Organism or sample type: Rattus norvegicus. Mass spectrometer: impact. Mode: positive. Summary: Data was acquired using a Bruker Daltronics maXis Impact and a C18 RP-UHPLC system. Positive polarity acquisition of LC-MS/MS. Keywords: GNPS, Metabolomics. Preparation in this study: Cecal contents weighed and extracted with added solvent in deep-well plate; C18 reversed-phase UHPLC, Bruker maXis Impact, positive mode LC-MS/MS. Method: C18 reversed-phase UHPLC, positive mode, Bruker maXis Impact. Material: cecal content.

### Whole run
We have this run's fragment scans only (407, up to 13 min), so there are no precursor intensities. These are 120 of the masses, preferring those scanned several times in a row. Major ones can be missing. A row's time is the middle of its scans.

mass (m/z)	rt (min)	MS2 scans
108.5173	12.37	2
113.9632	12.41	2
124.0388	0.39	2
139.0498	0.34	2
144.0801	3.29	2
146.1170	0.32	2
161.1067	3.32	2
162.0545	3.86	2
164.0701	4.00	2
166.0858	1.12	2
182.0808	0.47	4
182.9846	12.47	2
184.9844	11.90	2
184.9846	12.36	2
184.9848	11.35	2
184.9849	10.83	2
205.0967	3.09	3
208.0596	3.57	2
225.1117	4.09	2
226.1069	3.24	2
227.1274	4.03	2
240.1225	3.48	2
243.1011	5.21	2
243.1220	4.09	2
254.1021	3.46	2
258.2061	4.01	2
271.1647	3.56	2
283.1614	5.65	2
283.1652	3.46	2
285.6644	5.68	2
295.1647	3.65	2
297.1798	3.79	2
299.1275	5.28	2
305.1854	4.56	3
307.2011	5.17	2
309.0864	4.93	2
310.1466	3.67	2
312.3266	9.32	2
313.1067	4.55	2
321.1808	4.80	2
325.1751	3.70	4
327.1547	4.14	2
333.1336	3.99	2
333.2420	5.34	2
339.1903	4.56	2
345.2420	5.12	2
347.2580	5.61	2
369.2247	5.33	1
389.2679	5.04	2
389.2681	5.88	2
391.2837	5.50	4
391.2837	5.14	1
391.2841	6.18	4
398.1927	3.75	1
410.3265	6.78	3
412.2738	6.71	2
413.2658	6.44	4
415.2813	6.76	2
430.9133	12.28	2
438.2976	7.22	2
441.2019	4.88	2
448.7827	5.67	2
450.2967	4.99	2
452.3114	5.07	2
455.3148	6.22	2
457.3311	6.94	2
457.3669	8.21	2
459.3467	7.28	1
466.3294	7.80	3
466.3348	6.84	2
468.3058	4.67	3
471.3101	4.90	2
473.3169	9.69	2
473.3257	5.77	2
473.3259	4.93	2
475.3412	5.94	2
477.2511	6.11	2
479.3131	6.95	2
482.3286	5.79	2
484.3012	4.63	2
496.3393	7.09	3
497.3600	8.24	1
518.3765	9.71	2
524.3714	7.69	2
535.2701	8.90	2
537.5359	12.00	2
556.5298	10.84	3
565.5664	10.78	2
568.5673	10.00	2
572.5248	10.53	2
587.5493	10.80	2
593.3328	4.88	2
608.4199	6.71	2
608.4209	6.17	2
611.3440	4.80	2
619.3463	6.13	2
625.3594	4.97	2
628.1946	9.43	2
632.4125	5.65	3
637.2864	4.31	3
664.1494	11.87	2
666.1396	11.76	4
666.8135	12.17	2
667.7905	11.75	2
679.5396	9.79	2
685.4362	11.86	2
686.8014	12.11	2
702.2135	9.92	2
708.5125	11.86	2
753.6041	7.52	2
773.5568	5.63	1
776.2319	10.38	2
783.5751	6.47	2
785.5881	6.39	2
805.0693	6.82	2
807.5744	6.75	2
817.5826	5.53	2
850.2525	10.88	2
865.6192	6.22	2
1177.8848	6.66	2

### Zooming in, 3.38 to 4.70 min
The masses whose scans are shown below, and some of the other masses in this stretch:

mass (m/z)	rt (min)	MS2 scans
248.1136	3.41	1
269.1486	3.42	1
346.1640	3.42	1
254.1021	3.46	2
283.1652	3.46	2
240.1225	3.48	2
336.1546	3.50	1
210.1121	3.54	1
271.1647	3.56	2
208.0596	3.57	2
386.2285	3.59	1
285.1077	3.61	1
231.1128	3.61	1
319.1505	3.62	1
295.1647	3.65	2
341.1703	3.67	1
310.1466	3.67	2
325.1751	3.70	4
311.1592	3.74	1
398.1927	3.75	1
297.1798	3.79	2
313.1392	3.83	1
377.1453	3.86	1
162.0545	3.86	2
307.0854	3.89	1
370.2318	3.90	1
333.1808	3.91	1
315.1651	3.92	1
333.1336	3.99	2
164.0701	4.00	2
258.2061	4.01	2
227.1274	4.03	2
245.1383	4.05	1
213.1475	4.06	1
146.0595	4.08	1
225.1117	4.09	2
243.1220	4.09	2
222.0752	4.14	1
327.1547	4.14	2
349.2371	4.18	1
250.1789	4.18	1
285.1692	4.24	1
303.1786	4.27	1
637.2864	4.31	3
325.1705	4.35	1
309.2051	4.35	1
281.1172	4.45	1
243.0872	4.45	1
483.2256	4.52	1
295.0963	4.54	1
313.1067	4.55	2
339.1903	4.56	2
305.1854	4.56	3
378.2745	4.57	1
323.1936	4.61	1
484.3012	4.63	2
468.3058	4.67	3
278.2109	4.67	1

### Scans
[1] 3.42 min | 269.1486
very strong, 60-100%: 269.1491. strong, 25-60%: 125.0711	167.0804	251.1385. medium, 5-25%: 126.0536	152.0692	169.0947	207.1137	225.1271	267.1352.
Tentative composition C13H21N2O4+.
Candidates for C13H20N2O4 [M+H]+, with the chance of each:
- Cc1ncc(CO)c(CNC(C(=O)O)C(C)C)c1O 0.11
- something else 0.89
Annotated peaks:
- m/z 125.0711 C6H9N2O+
- m/z 126.0536 C6H8NO2+
- m/z 152.0692 C8H10NO2+
- m/z 167.0804 C8H11N2O2+
- m/z 251.1385 C13H19N2O3+
- m/z 269.1491 C13H21N2O4+ (precursor)

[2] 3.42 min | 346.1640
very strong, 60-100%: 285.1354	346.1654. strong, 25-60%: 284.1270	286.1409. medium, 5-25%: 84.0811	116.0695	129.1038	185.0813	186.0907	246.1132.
Fragments with one fitting formula: 116.0695 C5H10NO2+, 84.0811 C5H10N+. No formula scored well. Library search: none.

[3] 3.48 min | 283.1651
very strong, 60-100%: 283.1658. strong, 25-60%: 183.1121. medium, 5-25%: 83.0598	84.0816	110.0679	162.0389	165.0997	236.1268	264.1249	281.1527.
Tentative composition C14H23N2O4+. This ion alone may not settle the call.
Annotated peaks:
- m/z 83.0598 C4H7N2+
- m/z 183.1121 C9H15N2O2+
- m/z 236.1268 C13H18NO3+
- m/z 283.1658 C14H23N2O4+ (precursor)

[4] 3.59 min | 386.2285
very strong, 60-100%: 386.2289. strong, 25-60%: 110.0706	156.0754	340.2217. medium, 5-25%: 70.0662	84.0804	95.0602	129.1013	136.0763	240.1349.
Neutral losses: CH2O2 to 340.2217. Formula candidates: C18H32N3O6+, score 0.63. Top candidate: [M+H]+ of C18H31N3O6. Under C18H32N3O6+: fragment formulas: 340.2217 C17H30N3O4+, 156.0754 C6H10N3O2+, 129.1013 C6H13N2O+, 110.0706 C5H8N3+, 95.0602 C5H7N2+, 84.0804 C5H10N+. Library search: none.

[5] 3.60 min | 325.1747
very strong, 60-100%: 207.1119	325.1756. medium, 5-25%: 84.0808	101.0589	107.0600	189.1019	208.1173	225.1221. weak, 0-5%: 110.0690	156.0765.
Ion C16H25N2O5+, likely [M+H]+ of C16H24N2O5; structure open. This scan alone may not settle the call.
Annotated peaks:
- m/z 84.0808 C5H10N+
- m/z 101.0589 C5H9O2+
- m/z 107.0600 C6H7N2+
- m/z 189.1019 C11H13N2O+
- m/z 207.1119 C11H15N2O2+
- m/z 225.1221 C11H17N2O3+
- m/z 325.1756 C16H25N2O5+ (precursor)

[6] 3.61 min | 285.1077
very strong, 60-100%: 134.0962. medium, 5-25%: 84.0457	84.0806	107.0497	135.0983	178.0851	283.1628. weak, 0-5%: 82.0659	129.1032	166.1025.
Fragments with one fitting formula: 84.0806 C5H10N+. Often a marker: 84.0806 (lysine or pipecolate immonium); isomers are possible. Formula candidates: C12H17N2O6+, score 0.17. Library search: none.

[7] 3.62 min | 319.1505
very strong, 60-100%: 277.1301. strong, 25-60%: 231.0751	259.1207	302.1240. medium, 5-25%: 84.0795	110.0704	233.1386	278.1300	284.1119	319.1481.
Neutral losses: NH3 to 302.1240, H2O + NH3 to 284.1119. Fragments with one fitting formula: 110.0704 C5H8N3+, 84.0795 C5H10N+. No formula scored well. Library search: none.

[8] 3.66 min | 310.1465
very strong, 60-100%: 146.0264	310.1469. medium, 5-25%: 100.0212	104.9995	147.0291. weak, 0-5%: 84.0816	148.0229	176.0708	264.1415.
Ion C16H24NO3S+, likely [M+H]+ of C16H23NO3S; structure open. This scan alone may not settle the call.
Candidates for C16H23NO3S [M+H]+, with the chance of each:
- CCC(C)(C)c1ccc(OCC2NC(C(=O)O)CS2)cc1 0.21
- Cc1ccc(C(C)(C)C)c(OCC2NC(C(=O)O)CS2)c1 0.04
- something else 0.75
Annotated peaks:
- m/z 100.0212 C4H6NS+
- m/z 104.9995 C3H5O2S+
- m/z 146.0264 C5H8NO2S+
- m/z 310.1469 C16H24NO3S+ (precursor)

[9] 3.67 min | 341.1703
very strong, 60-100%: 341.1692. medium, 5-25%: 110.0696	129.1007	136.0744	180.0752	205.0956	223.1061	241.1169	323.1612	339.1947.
No formula scored well. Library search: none.

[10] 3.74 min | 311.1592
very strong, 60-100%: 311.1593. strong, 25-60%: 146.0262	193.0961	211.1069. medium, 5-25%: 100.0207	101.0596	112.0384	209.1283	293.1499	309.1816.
Fragments with one fitting formula: 112.0384 C5H6NO2+, 101.0596 C5H9O2+. No formula scored well. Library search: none.

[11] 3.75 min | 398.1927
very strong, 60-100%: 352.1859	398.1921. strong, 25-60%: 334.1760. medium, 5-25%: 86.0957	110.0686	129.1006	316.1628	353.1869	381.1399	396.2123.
Neutral losses: CH2O2 to 352.1859, CH2O2 + H2O to 334.1760. Fragments with one fitting formula: 86.0957 C5H12N+. Often a marker: 86.0957 (leucine or isoleucine immonium); isomers are possible. Formula candidates: C21H29NNaO5+, score 0.17. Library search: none.

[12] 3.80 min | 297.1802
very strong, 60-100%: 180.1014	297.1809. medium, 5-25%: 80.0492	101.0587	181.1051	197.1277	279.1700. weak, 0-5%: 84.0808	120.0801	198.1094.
Ion C15H25N2O4+, likely [M+H]+ of C15H24N2O4; structure open. This scan alone may not settle the call.
Annotated peaks:
- m/z 80.0492 C5H6N+
- m/z 101.0587 C5H9O2+
- m/z 120.0801 C8H10N+
- m/z 180.1014 C10H14NO2+
- m/z 197.1277 C10H17N2O2+
- m/z 279.1700 C15H23N2O3+
- m/z 297.1809 C15H25N2O4+ (precursor)

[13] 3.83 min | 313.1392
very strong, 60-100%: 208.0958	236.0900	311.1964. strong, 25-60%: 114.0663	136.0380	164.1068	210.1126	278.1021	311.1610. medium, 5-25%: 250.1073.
Neutral losses: H2O + NH3 to 278.1021. Fragments with one fitting formula: 164.1068 C10H14NO+. No formula scored well. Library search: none.

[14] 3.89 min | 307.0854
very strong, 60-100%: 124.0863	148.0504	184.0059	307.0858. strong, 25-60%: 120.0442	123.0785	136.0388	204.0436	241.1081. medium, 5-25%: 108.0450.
[M+H]+ of C13H14N4O3S, probably Cc1cc(C)nc(NS(=O)(=O)c2ccc(NC=O)cc2)n1. Likely class: Benzene and substituted derivatives.
Candidates for C13H14N4O3S [M+H]+, with the chance of each:
- Cc1cc(C)nc(NS(=O)(=O)c2ccc(NC=O)cc2)n1 0.72
- something else 0.28
Annotated peaks:
- m/z 120.0442 C7H6NO+ from *c1ccc(NC=O)cc1
- m/z 123.0785 C6H9N3+•
- m/z 124.0863 C6H10N3+ from *Nc1nc(C)cc(C)n1
- m/z 136.0388 C7H6NO2+
- m/z 148.0504 C7H6N3O+
- m/z 184.0059 C7H6NO3S+ from *S(=O)(=O)c1ccc(NC=O)cc1
- m/z 204.0436 C6H10N3O3S+
- m/z 241.1081 C13H13N4O+
- m/z 307.0858 C13H15N4O3S+ (precursor)

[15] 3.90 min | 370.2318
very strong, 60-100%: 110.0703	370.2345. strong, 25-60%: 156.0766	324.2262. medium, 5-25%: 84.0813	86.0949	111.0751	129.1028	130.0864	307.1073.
Tentative composition C18H32N3O5+. This scan alone may not settle the call.
Annotated peaks:
- m/z 84.0813 C5H10N+
- m/z 110.0703 C5H8N3+
- m/z 130.0864 C6H12NO2+
- m/z 156.0766 C6H10N3O2+
- m/z 324.2262 C17H30N3O3+
- m/z 370.2345 C18H32N3O5+ (precursor)

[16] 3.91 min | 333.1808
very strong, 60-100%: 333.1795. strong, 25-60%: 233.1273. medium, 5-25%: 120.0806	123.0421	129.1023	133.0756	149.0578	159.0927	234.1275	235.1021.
Ion C18H25N2O4+, likely [M+H]+ of C18H24N2O4; structure open.
Annotated peaks:
- m/z 120.0806 C8H10N+
- m/z 129.1023 C6H13N2O+
- m/z 133.0756 C8H9N2+
- m/z 233.1273 C13H17N2O2+
- m/z 234.1275 C17H16N+
- m/z 333.1795 C18H25N2O4+ (precursor)

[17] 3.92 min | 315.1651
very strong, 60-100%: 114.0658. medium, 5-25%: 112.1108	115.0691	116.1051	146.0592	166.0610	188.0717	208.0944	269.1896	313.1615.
Fragments with one fitting formula: 112.1108 C7H14N+. No formula scored well. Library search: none.

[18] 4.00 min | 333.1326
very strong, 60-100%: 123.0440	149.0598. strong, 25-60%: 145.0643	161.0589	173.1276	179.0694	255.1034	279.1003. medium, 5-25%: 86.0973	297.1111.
Neutral losses: 2 H2O to 297.1111, 3 H2O to 279.1003. Fragments with one fitting formula: 123.0440 C7H7O2+. No formula scored well. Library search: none.

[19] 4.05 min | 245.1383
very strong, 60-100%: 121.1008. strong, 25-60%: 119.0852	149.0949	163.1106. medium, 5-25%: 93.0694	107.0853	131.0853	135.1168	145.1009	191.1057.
Ion C12H21O5+, likely [M+H]+ of C12H20O5; structure open.
Annotated peaks:
- m/z 93.0694 C7H9+
- m/z 107.0853 C8H11+
- m/z 119.0852 C9H11+
- m/z 121.1008 C9H13+
- m/z 131.0853 C10H11+
- m/z 135.1168 C10H15+
- m/z 145.1009 C11H13+
- m/z 149.0949 C10H13O+
- m/z 163.1106 C11H15O+
- m/z 191.1057 C12H15O2+

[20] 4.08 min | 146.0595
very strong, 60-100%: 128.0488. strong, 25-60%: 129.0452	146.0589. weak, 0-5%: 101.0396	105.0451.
Ion formula C9H8NO+; adduct and structure open. This scan alone may not settle the call.
Annotated peaks:
- m/z 128.0488 C9H6N+
- m/z 146.0589 C9H8NO+ (precursor)

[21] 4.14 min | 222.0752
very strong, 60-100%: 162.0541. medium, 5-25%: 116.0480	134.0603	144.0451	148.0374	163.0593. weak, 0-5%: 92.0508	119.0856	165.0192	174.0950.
Ion C11H12NO4+, likely [M+H]+ of C11H11NO4; structure open. Likely class: Indoles and derivatives. This scan alone may not settle the call.
Candidates for C11H11NO4 [M+H]+, with the chance of each:
- 3,5-dihydroxy-3-(2-oxopropyl)-1H-indol-2-one, CC(=O)CC1(O)C(=O)Nc2ccc(O)cc21 0.19
- Methyl 5-hydroxyoxindole-3-acetate, COC(=O)CC1C(=O)Nc2ccc(O)cc21 0.14
- (7-hydroxy-2-oxo-3,4-dihydro-1H-quinolin-3-yl) acetate, CC(=O)OC1Cc2ccc(O)cc2NC1=O 0.03
- something else 0.64
Annotated peaks:
- m/z 119.0856 C9H11+
- m/z 134.0603 C8H8NO+
- m/z 162.0541 C9H8NO2+

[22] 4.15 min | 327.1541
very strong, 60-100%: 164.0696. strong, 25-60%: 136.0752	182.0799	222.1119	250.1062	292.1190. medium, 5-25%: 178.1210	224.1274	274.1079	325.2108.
Tentative composition C15H23N2O6+.
Annotated peaks:
- m/z 136.0752 C8H10NO+
- m/z 164.0696 C9H10NO2+
- m/z 178.1210 C11H16NO+
- m/z 182.0799 C9H12NO3+
- m/z 222.1119 C12H16NO3+
- m/z 224.1274 C12H18NO3+
- m/z 250.1062 C13H16NO4+

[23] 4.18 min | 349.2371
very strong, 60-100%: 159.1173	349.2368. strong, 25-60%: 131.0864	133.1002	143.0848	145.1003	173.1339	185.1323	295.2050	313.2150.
Neutral losses: 2 H2O to 313.2150, 3 H2O to 295.2050. Fragments with one fitting formula: 145.1003 C11H13+, 143.0848 C11H11+, 133.1002 C10H13+. No formula scored well. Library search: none.

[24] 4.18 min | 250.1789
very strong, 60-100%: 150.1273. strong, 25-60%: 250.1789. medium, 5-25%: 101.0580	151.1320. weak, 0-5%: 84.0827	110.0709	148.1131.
Tentative composition C15H24NO2+. This scan alone may not settle the call.
Annotated peaks:
- m/z 150.1273 C10H16N+
- m/z 250.1789 C15H24NO2+ (precursor)

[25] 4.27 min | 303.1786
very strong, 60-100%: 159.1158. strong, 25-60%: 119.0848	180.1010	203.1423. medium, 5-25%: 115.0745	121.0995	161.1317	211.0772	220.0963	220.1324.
Fragments with one fitting formula: 161.1317 C12H17+, 159.1158 C12H15+, 119.0848 C9H11+. No formula scored well. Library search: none.

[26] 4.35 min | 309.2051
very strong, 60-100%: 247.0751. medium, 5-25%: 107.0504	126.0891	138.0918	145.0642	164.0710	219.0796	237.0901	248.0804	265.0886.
No formula scored well. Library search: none.

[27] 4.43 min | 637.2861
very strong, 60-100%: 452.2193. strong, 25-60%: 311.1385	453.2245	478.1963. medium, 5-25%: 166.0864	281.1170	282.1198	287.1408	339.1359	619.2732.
Ion C33H41N4O9+, likely [M+H]+ of C33H40N4O9; structure open.
Candidates for C33H40N4O9 [M+H]+, with the chance of each:
- CC1=C(CCC(=O)O)C(=Cc2[nH]c(CC3NC(=O)C(C(O)CO)=C3C)c(C)c2CCC(=O)O)N=C1C=C1NC(=O)C(C)=C1CCO (in silico) 0.06
- Cc1c(C=O)[nH]c(Cc2[nH]c3c(c2C)C(=O)C(C(=O)O)C3c2[nH]c(CC3NC(=O)C(CO)C3C)c(C)c2CCC(=O)O)c1CCO (in silico) 0.04
- something else 0.90
Annotated peaks:
- m/z 166.0864 C9H12NO2+
- m/z 281.1170 C18H17O3+
- m/z 282.1198 C13H18N2O5+•
- m/z 287.1408 C21H19O+
- m/z 311.1385 C18H19N2O3+
- m/z 339.1359 C24H19O2+
- m/z 452.2193 C30H30NO3+
- m/z 478.1963 C26H28N3O6+
- m/z 619.2732 C33H39N4O8+

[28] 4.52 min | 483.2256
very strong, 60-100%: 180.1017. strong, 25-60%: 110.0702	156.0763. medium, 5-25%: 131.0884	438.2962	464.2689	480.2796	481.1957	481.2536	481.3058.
Fragments with one fitting formula: 110.0702 C5H8N3+. Often a marker: 110.0702 (histidine immonium); isomers are possible. No formula scored well. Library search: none.

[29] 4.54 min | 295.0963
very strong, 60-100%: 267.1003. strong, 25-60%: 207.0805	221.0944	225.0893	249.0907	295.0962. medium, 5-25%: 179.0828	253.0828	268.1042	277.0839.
Neutral losses: H2O to 277.0839, CO to 267.1003, CH2O2 to 249.0907, C2H2O3 to 221.0944. No formula scored well. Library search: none.

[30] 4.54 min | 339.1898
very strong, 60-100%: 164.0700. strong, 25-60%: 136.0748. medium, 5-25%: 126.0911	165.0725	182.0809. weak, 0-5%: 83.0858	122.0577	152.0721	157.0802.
Fragments with one fitting formula: 126.0911 C7H12NO+. Formula candidates: C17H27N2O5+, score 0.18. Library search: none.

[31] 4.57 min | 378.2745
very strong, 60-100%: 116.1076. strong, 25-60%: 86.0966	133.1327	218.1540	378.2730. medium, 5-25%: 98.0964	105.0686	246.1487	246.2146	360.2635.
Ion C21H36N3O3+, likely [M+H]+ of C21H35N3O3; structure open.
Annotated peaks:
- m/z 86.0966 C5H12N+
- m/z 98.0964 C6H12N+
- m/z 105.0686 C8H9+
- m/z 133.1327 C6H17N2O+
- m/z 218.1540 C14H20NO+
- m/z 246.1487 C15H20NO2+
- m/z 360.2635 C21H34N3O2+
- m/z 378.2730 C21H36N3O3+ (precursor)

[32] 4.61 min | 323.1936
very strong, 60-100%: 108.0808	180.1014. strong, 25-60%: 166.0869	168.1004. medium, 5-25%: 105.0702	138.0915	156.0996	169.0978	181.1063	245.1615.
Tentative composition C17H27N2O4+.
Annotated peaks:
- m/z 105.0702 C8H9+
- m/z 108.0808 C7H10N+
- m/z 138.0915 C8H12NO+
- m/z 168.1004 C9H14NO2+
- m/z 180.1014 C10H14NO2+

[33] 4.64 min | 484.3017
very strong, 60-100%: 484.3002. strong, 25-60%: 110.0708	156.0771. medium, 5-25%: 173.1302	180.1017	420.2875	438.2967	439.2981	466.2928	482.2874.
Neutral losses: CH2O2 to 438.2967. No formula scored well. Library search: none.

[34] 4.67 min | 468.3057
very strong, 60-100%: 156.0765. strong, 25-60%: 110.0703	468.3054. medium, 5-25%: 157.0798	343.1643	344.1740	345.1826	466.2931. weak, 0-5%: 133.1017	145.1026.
Ion C24H42N3O6+, likely [M+H]+ of C24H41N3O6; structure open. This scan alone may not settle the call.
Candidates for C24H41N3O6 [M+H]+, with the chance of each:
- CCCCCCCCC1OOC(CCCCCCCC(=O)NC(Cc2cnc[nH]2)C(=O)O)O1 (in silico) 0.14
- something else 0.86
Annotated peaks:
- m/z 110.0703 C5H8N3+
- m/z 156.0765 C6H10N3O2+
- m/z 468.3054 C24H42N3O6+ (precursor)

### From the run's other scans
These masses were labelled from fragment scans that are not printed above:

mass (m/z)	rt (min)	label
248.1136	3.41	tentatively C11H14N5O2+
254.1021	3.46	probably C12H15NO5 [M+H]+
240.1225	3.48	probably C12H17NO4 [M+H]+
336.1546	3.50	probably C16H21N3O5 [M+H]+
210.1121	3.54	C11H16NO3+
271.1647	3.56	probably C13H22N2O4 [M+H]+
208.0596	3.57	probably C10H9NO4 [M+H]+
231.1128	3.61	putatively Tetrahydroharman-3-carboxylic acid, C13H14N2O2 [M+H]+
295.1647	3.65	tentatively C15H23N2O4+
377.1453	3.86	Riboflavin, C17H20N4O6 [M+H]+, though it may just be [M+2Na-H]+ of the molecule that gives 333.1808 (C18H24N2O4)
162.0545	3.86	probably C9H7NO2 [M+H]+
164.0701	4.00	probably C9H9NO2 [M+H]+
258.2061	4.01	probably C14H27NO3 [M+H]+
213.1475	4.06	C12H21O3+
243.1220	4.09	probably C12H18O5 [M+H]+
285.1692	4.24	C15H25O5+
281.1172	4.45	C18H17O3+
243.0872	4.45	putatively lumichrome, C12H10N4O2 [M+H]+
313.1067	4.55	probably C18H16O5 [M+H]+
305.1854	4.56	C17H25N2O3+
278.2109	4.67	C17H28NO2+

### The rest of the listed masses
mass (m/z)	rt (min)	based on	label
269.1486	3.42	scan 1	tentatively C13H21N2O4+
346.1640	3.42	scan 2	unassigned
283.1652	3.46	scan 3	tentatively C14H23N2O4+
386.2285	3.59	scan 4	unassigned
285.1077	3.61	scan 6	unassigned
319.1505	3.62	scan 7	unassigned
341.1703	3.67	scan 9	unassigned
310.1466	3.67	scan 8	probably C16H23NO3S [M+H]+
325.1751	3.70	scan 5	probably C16H24N2O5 [M+H]+
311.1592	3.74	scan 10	unassigned
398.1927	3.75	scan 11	unassigned
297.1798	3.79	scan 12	probably C15H24N2O4 [M+H]+
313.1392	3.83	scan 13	unassigned
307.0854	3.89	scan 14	likely Cc1cc(C)nc(NS(=O)(=O)c2ccc(NC=O)cc2)n1, C13H14N4O3S [M+H]+
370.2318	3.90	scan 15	tentatively C18H32N3O5+
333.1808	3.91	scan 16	probably C18H24N2O4 [M+H]+
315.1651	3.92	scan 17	unassigned
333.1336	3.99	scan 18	unassigned
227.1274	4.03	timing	probably [M+H-H2O]+ of the molecule that gives 245.1383 (C12H20O5)
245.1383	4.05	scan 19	probably C12H20O5 [M+H]+
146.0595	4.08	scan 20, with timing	probably [M+H-H2O]+ of the molecule that gives 164.0701 (C9H9NO2)
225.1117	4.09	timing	probably [M+H-H2O]+ of the molecule that gives 243.1220 (C12H18O5)
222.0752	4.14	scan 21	probably C11H11NO4 [M+H]+
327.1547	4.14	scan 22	tentatively C15H23N2O6+
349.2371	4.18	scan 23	unassigned
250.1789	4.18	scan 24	tentatively C15H24NO2+
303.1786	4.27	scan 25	unassigned
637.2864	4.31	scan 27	probably C33H40N4O9 [M+H]+
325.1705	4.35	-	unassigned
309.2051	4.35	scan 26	unassigned
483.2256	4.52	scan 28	unassigned
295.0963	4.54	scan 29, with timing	probably [M+H-H2O]+ of the molecule that gives 313.1067 (C18H16O5)
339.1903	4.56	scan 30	unassigned
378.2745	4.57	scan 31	probably C21H35N3O3 [M+H]+
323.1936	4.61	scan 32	tentatively C17H27N2O4+
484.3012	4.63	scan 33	unassigned
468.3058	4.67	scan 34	probably C24H41N3O6 [M+H]+

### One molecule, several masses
- At 4.00 min, 2 masses probably come from one molecule, C9H9NO2: 164.0701 [M+H]+ and 146.0595 [M+H-H2O]+.
- At 4.05 min, 2 masses probably come from one molecule, C12H20O5: 245.1383 [M+H]+ and 227.1274 [M+H-H2O]+.
- At 4.09 min, 2 masses probably come from one molecule, C12H18O5: 243.1220 [M+H]+ and 225.1117 [M+H-H2O]+.
- At 4.55 min, 2 masses probably come from one molecule, C18H16O5: 313.1067 [M+H]+ and 295.0963 [M+H-H2O]+.